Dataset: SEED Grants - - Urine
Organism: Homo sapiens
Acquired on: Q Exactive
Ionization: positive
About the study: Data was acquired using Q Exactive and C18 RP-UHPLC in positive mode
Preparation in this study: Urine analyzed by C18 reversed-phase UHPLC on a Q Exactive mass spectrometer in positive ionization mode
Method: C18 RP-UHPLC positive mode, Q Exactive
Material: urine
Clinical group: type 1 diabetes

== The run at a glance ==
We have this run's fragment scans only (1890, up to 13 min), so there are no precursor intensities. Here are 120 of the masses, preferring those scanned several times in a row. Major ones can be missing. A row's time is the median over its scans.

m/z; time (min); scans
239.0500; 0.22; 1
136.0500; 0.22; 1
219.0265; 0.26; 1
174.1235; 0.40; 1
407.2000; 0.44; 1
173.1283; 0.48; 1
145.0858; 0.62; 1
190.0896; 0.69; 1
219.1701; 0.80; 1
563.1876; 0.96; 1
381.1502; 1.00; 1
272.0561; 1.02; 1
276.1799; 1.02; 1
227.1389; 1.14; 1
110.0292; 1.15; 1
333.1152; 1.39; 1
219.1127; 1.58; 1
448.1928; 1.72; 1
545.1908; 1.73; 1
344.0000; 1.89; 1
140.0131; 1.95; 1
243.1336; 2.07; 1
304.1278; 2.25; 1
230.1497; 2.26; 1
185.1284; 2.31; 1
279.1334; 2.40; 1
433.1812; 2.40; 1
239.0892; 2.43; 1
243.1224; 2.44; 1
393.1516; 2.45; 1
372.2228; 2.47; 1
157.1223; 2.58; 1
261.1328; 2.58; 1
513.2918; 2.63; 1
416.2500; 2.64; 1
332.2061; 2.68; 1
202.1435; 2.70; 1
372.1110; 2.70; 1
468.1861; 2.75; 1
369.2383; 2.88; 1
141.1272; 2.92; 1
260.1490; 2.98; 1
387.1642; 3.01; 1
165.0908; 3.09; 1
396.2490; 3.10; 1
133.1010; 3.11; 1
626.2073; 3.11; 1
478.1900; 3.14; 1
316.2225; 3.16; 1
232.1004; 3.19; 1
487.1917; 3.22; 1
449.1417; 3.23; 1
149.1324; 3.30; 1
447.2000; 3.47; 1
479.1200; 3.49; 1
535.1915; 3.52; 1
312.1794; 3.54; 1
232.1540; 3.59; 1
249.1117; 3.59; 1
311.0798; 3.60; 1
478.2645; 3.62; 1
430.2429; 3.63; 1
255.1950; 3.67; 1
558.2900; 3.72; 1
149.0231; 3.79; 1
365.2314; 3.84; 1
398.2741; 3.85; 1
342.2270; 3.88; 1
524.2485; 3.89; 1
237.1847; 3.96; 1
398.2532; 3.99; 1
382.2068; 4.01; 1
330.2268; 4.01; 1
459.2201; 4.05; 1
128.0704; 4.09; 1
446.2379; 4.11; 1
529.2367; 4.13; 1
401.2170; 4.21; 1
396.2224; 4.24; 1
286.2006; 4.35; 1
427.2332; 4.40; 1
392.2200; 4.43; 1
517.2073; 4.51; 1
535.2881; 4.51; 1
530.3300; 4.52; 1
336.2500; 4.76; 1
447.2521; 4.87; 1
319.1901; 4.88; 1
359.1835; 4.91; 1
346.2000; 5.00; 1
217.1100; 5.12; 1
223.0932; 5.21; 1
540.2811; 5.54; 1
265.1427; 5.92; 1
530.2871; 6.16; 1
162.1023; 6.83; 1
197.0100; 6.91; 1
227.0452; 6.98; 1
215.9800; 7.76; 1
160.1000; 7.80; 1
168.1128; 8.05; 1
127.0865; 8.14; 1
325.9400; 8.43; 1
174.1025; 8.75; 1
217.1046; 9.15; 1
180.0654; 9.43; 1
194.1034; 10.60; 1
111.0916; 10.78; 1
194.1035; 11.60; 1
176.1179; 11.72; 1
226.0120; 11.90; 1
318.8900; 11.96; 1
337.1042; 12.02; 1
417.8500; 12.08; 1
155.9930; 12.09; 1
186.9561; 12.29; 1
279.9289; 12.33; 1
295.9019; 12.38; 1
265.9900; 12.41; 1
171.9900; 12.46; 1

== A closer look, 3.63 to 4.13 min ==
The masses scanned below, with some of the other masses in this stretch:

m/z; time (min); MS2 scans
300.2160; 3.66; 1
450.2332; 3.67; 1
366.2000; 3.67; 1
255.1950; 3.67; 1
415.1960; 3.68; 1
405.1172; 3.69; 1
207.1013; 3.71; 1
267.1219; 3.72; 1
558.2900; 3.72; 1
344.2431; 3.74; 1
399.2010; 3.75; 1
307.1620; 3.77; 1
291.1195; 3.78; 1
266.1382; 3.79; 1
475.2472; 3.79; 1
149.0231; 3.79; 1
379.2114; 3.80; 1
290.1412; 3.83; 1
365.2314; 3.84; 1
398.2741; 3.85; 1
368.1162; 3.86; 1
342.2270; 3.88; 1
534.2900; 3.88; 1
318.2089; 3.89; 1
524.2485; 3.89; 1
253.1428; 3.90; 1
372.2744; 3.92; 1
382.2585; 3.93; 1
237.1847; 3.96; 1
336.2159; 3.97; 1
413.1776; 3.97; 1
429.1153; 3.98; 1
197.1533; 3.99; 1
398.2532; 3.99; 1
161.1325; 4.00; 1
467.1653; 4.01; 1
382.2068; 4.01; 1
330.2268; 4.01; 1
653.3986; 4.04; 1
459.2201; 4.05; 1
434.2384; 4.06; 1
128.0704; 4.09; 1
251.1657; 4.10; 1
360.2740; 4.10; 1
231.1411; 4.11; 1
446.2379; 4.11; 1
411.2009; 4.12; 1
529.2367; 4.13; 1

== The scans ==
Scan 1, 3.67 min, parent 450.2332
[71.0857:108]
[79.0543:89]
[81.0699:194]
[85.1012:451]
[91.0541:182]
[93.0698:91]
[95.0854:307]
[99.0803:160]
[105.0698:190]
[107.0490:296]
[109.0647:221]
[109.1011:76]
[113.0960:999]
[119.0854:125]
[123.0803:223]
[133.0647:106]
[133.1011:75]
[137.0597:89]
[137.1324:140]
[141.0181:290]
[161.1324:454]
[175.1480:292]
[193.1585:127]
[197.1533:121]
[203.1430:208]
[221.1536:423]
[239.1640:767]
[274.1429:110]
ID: Likely formula C20H32O10 ([M+NH4]+, ion C20H36NO10+).
Annotated peaks: 71.0857: C5H11+ | 79.0543: C6H7+ | 81.0699: C6H9+ | 85.1012: C6H13+ | 91.0541: C7H7+ | 93.0698: C7H9+ | 95.0854: C7H11+ | 99.0803: C6H11O+ | 105.0698: C8H9+ | 107.0490: C7H7O+ | 109.0647: C7H9O+ | 109.1011: C8H13+ | 113.0960: C7H13O+ | 119.0854: C9H11+ | 123.0803: C8H11O+ | 133.0647: C9H9O+ | 133.1011: C10H13+ | 137.0597: C8H9O2+ | 137.1324: C10H17+ | 141.0181: C6H5O4+ | 161.1324: C12H17+ | 175.1480: C13H19+ | 193.1585: C13H21O+ | 197.1533: C12H21O2+ | 203.1430: C14H19O+ | 221.1536: C14H21O2+ | 239.1640: C14H23O3+

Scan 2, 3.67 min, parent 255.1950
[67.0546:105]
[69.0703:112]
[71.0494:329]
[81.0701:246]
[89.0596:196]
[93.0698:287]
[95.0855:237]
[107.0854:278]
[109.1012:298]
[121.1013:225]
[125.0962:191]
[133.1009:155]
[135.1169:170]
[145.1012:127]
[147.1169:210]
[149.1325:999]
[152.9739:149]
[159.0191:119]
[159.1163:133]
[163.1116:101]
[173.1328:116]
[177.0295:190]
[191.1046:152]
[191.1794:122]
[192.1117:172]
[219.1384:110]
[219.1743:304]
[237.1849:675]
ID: Composition C15H27O3+; not identified further.
Annotated peaks: 67.0546: C5H7+ | 69.0703: C5H9+ | 71.0494: C4H7O+ | 81.0701: C6H9+ | 93.0698: C7H9+ | 95.0855: C7H11+ | 107.0854: C8H11+ | 109.1012: C8H13+ | 121.1013: C9H13+ | 125.0962: C8H13O+ | 133.1009: C10H13+ | 135.1169: C10H15+ | 149.1325: C11H17+ | 159.1163: C12H15+ | 173.1328: C13H17+ | 191.1794: C14H23+ | 219.1743: C15H23O+ | 237.1849: C15H25O2+

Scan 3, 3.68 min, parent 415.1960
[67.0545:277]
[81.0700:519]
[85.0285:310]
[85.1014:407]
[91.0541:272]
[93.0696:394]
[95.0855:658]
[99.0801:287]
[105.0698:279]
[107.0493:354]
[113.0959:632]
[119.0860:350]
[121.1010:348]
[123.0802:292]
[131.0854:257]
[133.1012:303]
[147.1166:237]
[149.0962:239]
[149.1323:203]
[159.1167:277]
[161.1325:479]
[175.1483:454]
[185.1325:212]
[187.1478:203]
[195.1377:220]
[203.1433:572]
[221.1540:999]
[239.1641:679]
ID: Composition C20H31O9+; not identified further.
Annotated peaks: 67.0545: C5H7+ | 81.0700: C6H9+ | 85.0285: C4H5O2+ | 85.1014: C6H13+ | 91.0541: C7H7+ | 93.0696: C7H9+ | 95.0855: C7H11+ | 99.0801: C6H11O+ | 105.0698: C8H9+ | 107.0493: C7H7O+ | 113.0959: C7H13O+ | 119.0860: C9H11+ | 121.1010: C9H13+ | 123.0802: C8H11O+ | 131.0854: C10H11+ | 133.1012: C10H13+ | 147.1166: C11H15+ | 149.0962: C10H13O+ | 149.1323: C11H17+ | 159.1167: C12H15+ | 161.1325: C12H17+ | 175.1483: C13H19+ | 185.1325: C14H17+ | 187.1478: C14H19+ | 195.1377: C12H19O2+ | 203.1433: C14H19O+ | 221.1540: C14H21O2+ | 239.1641: C14H23O3+

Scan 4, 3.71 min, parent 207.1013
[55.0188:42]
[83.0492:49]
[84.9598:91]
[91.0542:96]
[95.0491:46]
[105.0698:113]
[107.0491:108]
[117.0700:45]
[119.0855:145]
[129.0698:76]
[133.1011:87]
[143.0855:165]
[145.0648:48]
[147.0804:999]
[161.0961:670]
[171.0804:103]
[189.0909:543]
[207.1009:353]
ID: Level 3: related to the [M+H]+ ion of 7,8-dihydroxy-3,5,7-trimethyl-8H-isochromen-6-one, CC1=CC2=C(C)C(=O)C(C)(O)C(O)C2=CO1, with -O (-15.9949 Da). Formula C12H14O3, [M+H]+. The formula is firmer than the structure.
Annotated peaks: 55.0188: C3H3O+ | 91.0542: C7H7+ | 95.0491: C6H7O+ | 105.0698: C8H9+ | 107.0491: C7H7O+ | 117.0700: C9H9+ | 119.0855: C9H11+ | 129.0698: C10H9+ | 133.1011: C10H13+ | 143.0855: C11H11+ | 145.0648: C10H9O+ | 147.0804: C10H11O+ | 161.0961: C11H13O+ | 189.0909: C12H13O2+ | 207.1009: precursor

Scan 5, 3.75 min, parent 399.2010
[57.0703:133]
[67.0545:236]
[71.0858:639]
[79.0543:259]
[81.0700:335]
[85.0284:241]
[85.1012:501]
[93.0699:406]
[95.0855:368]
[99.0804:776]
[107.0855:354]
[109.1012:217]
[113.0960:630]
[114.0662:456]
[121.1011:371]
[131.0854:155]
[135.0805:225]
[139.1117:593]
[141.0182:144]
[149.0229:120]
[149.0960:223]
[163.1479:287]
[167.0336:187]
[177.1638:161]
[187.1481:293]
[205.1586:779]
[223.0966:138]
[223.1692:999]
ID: Composition C20H31O8+; not identified further.
Annotated peaks: 57.0703: C4H9+ | 67.0545: C5H7+ | 71.0858: C5H11+ | 79.0543: C6H7+ | 81.0700: C6H9+ | 85.0284: C4H5O2+ | 85.1012: C6H13+ | 93.0699: C7H9+ | 95.0855: C7H11+ | 99.0804: C6H11O+ | 107.0855: C8H11+ | 109.1012: C8H13+ | 113.0960: C7H13O+ | 121.1011: C9H13+ | 131.0854: C10H11+ | 135.0805: C9H11O+ | 139.1117: C9H15O+ | 141.0182: C6H5O4+ | 149.0229: C8H5O3+ | 149.0960: C10H13O+ | 163.1479: C12H19+ | 167.0336: C8H7O4+ | 177.1638: C13H21+ | 187.1481: C14H19+ | 205.1586: C14H21O+ | 223.0966: C12H15O4+ | 223.1692: C14H23O2+

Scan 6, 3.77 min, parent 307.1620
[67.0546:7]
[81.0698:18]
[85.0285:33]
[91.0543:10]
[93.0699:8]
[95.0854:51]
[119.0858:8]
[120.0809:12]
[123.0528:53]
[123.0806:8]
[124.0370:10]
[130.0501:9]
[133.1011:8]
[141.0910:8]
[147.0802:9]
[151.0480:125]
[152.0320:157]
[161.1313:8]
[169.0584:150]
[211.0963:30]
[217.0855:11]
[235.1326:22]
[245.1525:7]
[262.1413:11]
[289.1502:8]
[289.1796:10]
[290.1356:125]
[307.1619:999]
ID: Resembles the [M+Na]+ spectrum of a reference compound (CCCC(=O)NC(CCC(N)=O)C(=O)O, m/z 239.1002); the precursor differs by +C5H8. So [M+Na]+ of C14H24N2O4. The formula is firmer than the structure.
Annotated peaks: 123.0528: C4H8N2NaO+ | 124.0370: C4H7NNaO2+ | 151.0480: C5H8N2NaO2+ | 152.0320: C5H7NNaO3+ | 169.0584: C5H10N2NaO3+ | 262.1413: C13H21NNaO3+ | 290.1356: C14H21NNaO4+ | 307.1619: precursor

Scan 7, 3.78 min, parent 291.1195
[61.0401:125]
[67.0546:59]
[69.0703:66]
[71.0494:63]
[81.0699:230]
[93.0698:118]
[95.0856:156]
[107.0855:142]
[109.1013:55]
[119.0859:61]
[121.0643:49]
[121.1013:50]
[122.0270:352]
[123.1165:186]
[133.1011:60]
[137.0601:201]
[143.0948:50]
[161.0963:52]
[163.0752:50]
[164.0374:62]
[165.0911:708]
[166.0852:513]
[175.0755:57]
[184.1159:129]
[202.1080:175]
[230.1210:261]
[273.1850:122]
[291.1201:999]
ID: Composition C14H20NaO5+; not identified further. This ion alone may not settle the call.
Annotated peaks: 67.0546: C5H7+ | 69.0703: C5H9+ | 71.0494: C4H7O+ | 81.0699: C6H9+ | 93.0698: C7H9+ | 95.0856: C7H11+ | 107.0855: C8H11+ | 109.1013: C8H13+ | 119.0859: C9H11+ | 121.0643: C8H9O+ | 121.1013: C9H13+ | 123.1165: C9H15+ | 133.1011: C10H13+ | 137.0601: C8H9O2+ | 161.0963: C11H13O+ | 163.0752: C10H11O2+ | 165.0911: C10H13O2+ | 175.0755: C11H11O2+ | 291.1201: precursor

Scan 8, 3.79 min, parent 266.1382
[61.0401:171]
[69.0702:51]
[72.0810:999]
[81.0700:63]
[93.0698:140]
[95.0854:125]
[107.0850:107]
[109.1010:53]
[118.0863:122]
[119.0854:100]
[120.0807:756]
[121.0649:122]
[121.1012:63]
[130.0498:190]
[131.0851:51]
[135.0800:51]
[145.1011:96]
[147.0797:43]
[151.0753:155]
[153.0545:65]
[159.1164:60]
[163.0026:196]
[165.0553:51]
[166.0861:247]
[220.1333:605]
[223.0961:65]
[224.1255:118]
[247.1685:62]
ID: Composition C14H20NO4+; not identified further. Class: Carboxylic acids and derivatives.
Annotated peaks: 69.0702: C5H9+ | 72.0810: C4H10N+ | 81.0700: C6H9+ | 93.0698: C7H9+ | 95.0854: C7H11+ | 107.0850: C8H11+ | 109.1010: C8H13+ | 118.0863: C5H12NO2+ | 119.0854: C9H11+ | 120.0807: C8H10N+ | 121.0649: C8H9O+ | 121.1012: C9H13+ | 130.0498: C5H8NO3+ | 131.0851: C10H11+ | 135.0800: C9H11O+ | 145.1011: C11H13+ | 147.0797: C10H11O+ | 151.0753: C9H11O2+ | 153.0545: C8H9O3+ | 159.1164: C12H15+ | 165.0553: C9H9O3+ | 166.0861: C9H12NO2+ | 220.1333: C13H18NO2+ | 223.0961: C12H15O4+

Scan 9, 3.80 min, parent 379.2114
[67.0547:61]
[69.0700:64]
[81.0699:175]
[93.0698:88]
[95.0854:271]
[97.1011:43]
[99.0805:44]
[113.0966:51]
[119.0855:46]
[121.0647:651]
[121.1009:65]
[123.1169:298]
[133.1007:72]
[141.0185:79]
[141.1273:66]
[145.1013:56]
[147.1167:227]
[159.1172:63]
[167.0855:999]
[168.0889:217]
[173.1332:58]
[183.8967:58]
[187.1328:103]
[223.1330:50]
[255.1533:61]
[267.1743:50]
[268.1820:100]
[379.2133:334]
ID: Composition C21H31O6+; not identified further.
Annotated peaks: 67.0547: C5H7+ | 69.0700: C5H9+ | 81.0699: C6H9+ | 93.0698: C7H9+ | 95.0854: C7H11+ | 97.1011: C7H13+ | 99.0805: C6H11O+ | 113.0966: C7H13O+ | 119.0855: C9H11+ | 121.0647: C8H9O+ | 121.1009: C9H13+ | 123.1169: C9H15+ | 133.1007: C10H13+ | 141.0185: C6H5O4+ | 141.1273: C9H17O+ | 145.1013: C11H13+ | 147.1167: C11H15+ | 159.1172: C12H15+ | 167.0855: C13H11+ | 173.1332: C13H17+ | 187.1328: C10H19O3+ | 223.1330: C13H19O3+ | 267.1743: C19H23O+ | 379.2133: precursor

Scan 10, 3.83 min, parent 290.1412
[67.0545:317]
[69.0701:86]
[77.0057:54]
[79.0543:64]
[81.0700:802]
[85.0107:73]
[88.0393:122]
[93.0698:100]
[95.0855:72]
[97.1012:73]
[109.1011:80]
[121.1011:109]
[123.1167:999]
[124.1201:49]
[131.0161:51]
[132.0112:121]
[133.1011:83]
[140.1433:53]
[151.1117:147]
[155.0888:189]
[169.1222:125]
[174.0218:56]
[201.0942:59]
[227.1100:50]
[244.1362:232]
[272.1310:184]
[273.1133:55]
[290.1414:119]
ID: Likely formula C13H23NO4S ([M+H]+, ion C13H24NO4S+). Class: Carboxylic acids and derivatives.
Annotated peaks: 67.0545: C5H7+ | 69.0701: C5H9+ | 77.0057: C2H5OS+ | 79.0543: C6H7+ | 81.0700: C6H9+ | 85.0107: C4H5S+ | 88.0393: C3H6NO2+ | 93.0698: C7H9+ | 95.0855: C7H11+ | 97.1012: C7H13+ | 109.1011: C8H13+ | 121.1011: C9H13+ | 123.1167: C9H15+ | 131.0161: C5H7O2S+ | 132.0112: C4H6NO2S+ | 133.1011: C10H13+ | 140.1433: C9H18N+ | 151.1117: C10H15O+ | 155.0888: C9H15S+ | 169.1222: C10H17O2+ | 174.0218: C6H8NO3S+ | 201.0942: C10H17O2S+ | 227.1100: C12H19O2S+ | 244.1362: C12H22NO2S+ | 272.1310: C13H22NO3S+ | 290.1414: precursor

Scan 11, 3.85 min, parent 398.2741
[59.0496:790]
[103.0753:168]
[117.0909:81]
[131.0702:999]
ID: Likely formula C18H36O8 ([M+NH4]+, ion C18H40NO8+). Class: Organooxygen compounds.
Annotated peaks: 59.0496: C3H7O+ | 103.0753: C5H11O2+ | 117.0909: C6H13O2+ | 131.0702: C6H11O3+
Chance of each structure for C18H36O8 [M+NH4]+: CC(O)COC(C)COC(C)COC(C)COC(C)COC(C)C(=O)O (in silico): 20% | CC(O)COC(C)COC(C)COC(C)C(=O)OC(C)COC(C)CO: 3% | not listed: 77%

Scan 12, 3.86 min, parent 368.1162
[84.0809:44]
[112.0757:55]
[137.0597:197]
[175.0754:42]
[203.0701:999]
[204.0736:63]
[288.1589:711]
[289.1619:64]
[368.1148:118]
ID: Likely formula C17H21NO6S ([M+H]+, ion C17H22NO6S+).
Annotated peaks: 84.0809: C5H10N+ | 112.0757: C6H10NO+ | 137.0597: C8H9O2+ | 175.0754: C11H11O2+ | 203.0701: C12H11O3+ | 288.1589: C17H22NO3+ | 368.1148: precursor
Chance of each structure for C17H21NO6S [M+H]+: COc1cc(C=CC=CC(=O)N2CCCCC2)ccc1OS(=O)(=O)O (in silico): 21% | not listed: 79%

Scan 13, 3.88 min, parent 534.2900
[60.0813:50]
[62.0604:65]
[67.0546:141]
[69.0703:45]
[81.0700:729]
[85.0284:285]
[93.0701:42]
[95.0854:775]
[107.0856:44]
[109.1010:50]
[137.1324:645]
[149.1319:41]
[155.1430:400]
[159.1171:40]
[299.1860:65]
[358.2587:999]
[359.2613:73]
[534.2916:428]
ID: Tentative formulas, best first: C25H44NO11+ 0.84. Assuming C25H44NO11+: fragments: 358.2587 C19H36NO5+, 299.1860 C16H27O5+, 159.1171 C12H15+, 155.1430 C10H19O+, 149.1319 C11H17+, 137.1324 C10H17+, 109.1010 C8H13+, 107.0856 C8H11+, 95.0854 C7H11+, 93.0701 C7H9+, 85.0284 C4H5O2+, 81.0700 C6H9+, 69.0703 C5H9+, 67.0546 C5H7+. Mass differences fit C6H8O6 to 358.2587.

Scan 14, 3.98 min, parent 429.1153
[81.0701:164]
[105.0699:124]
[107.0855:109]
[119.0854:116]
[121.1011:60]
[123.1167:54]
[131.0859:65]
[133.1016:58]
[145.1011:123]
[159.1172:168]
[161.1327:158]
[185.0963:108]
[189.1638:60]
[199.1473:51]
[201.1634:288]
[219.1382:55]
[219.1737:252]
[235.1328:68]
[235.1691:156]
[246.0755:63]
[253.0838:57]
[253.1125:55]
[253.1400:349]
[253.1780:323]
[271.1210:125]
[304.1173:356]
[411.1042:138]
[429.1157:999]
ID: Best ion formula, uncertain: C20H22NaO9+.

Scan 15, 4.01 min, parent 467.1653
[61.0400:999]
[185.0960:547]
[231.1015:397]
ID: Tentative formulas, best first: C21H27N2O10+ 0.66. Top candidate: [M+H]+ of C21H26N2O10. Assuming C21H27N2O10+: fragments: 231.1015 C14H15O3+, 185.0960 C13H13O+.

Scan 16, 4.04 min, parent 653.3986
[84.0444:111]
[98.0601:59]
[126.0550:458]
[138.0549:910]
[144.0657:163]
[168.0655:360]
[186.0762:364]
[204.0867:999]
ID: Tentatively CC(=O)NC1C(OC2CCC3(C)C(C2)CC(O)C2C3CCC3(C)C(C(C)CCC(=O)NCC(=O)O)CCC23)OC(CO)C(O)C1O or a related isomer (C34H56N2O10, [M+H]+).
Annotated peaks: 84.0444: C4H6NO+ | 98.0601: C5H8NO+ | 126.0550: C6H8NO2+ | 138.0549: C7H8NO2+ | 144.0657: C6H10NO3+ | 168.0655: C8H10NO3+ | 186.0762: C8H12NO4+ | 204.0867: C8H14NO5+

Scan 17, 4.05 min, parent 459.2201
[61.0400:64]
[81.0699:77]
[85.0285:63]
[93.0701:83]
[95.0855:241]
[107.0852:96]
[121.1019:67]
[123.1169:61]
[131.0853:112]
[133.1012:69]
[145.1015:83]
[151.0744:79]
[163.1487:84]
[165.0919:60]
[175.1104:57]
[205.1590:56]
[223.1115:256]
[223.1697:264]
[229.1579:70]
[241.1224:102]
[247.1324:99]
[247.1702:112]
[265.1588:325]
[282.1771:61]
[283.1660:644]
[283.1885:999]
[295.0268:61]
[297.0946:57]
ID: Best ion formula, uncertain: C20H36NaO10+. This spectrum alone may not be enough to confirm it.
Annotated peaks: 81.0699: C6H9+ | 85.0285: C4H5O2+ | 93.0701: C7H9+ | 95.0855: C7H11+ | 107.0852: C8H11+ | 121.1019: C9H13+ | 123.1169: C9H15+ | 131.0853: C10H11+ | 133.1012: C10H13+ | 145.1015: C11H13+ | 151.0744: C9H11O2+ | 163.1487: C12H19+ | 165.0919: C10H13O2+ | 205.1590: C14H21O+ | 223.1115: C16H15O+ | 223.1697: C14H23O2+ | 229.1579: C16H21O+ | 241.1224: C16H17O2+ | 247.1324: C15H19O3+ | 247.1702: C16H23O2+ | 283.1885: C14H28NaO4+ | 297.0946: C12H18NaO7+

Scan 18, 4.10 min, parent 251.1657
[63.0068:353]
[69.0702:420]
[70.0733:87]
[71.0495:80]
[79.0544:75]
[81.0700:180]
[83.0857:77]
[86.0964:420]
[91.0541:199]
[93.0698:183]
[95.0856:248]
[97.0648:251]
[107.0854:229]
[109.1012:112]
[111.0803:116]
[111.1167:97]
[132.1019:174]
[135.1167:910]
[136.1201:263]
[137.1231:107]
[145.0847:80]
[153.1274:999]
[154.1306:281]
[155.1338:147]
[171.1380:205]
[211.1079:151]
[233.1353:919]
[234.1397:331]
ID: Low-mass fragments fit 171.1380 C10H19O2+, 153.1274 C10H17O+, 135.1167 C10H15+, 111.1167 C8H15+, 111.0803 C7H11O+, 109.1012 C8H13+, 107.0854 C8H11+, 97.0648 C6H9O+, 95.0856 C7H11+, 93.0698 C7H9+, 91.0541 C7H7+, 83.0857 C6H11+, 81.0700 C6H9+, 79.0544 C6H7+, 71.0495 C4H7O+, 69.0702 C5H9+.

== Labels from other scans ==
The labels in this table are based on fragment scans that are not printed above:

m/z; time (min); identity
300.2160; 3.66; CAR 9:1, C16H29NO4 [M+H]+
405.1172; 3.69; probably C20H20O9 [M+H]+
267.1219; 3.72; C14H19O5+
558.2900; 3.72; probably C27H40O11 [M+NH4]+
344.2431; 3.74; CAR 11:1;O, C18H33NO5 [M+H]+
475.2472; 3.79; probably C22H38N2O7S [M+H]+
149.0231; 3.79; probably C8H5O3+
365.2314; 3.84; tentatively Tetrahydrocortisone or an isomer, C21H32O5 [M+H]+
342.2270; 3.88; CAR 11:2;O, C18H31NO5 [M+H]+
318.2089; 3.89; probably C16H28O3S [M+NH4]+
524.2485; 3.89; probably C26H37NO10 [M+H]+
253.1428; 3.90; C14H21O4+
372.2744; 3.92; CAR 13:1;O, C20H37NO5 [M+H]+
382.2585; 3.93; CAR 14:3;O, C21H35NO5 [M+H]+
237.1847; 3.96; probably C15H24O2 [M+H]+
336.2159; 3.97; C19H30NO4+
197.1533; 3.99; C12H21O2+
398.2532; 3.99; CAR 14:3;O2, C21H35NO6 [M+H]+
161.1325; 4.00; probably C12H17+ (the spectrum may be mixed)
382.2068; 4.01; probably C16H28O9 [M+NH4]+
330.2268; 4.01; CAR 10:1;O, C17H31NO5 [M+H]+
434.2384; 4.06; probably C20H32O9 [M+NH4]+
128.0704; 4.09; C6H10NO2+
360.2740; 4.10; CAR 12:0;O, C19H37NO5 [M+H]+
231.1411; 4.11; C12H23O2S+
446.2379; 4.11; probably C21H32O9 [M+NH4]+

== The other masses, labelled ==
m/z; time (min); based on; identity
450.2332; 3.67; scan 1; probably C20H32O10 [M+NH4]+
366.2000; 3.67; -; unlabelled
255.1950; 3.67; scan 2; C15H27O3+
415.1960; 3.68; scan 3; C20H31O9+
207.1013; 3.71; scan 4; probably C12H14O3 [M+H]+
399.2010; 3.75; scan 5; C20H31O8+
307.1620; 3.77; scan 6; probably C14H24N2O4 [M+Na]+
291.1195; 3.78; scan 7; probably C14H20NaO5+
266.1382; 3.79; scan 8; C14H20NO4+
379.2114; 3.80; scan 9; C21H31O6+
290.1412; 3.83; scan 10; probably C13H23NO4S [M+H]+
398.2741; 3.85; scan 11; probably C18H36O8 [M+NH4]+
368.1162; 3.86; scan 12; probably C17H21NO6S [M+H]+
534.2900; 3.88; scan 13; unlabelled
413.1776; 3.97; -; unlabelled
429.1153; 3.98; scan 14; tentatively C20H22NaO9+
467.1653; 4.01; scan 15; unlabelled
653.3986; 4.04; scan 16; tentatively CC(=O)NC1C(OC2CCC3(C)C(C2)CC(O)C2C3CCC3(C)C(C(C)CCC(=O)NCC(=O)O)CCC23)OC(CO)C(O)C1O or an isomer, C34H56N2O10 [M+H]+
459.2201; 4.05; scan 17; tentatively C20H36NaO10+
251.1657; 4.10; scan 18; unlabelled
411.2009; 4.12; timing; probably [M+H-H2O]+ of the molecule that gives 446.2379 (C21H32O9)
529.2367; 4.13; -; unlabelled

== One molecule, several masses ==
- At 4.11 min, 2 masses probably come from one molecule, C21H32O9: 446.2379 [M+NH4]+ and 411.2009 [M+H-H2O]+.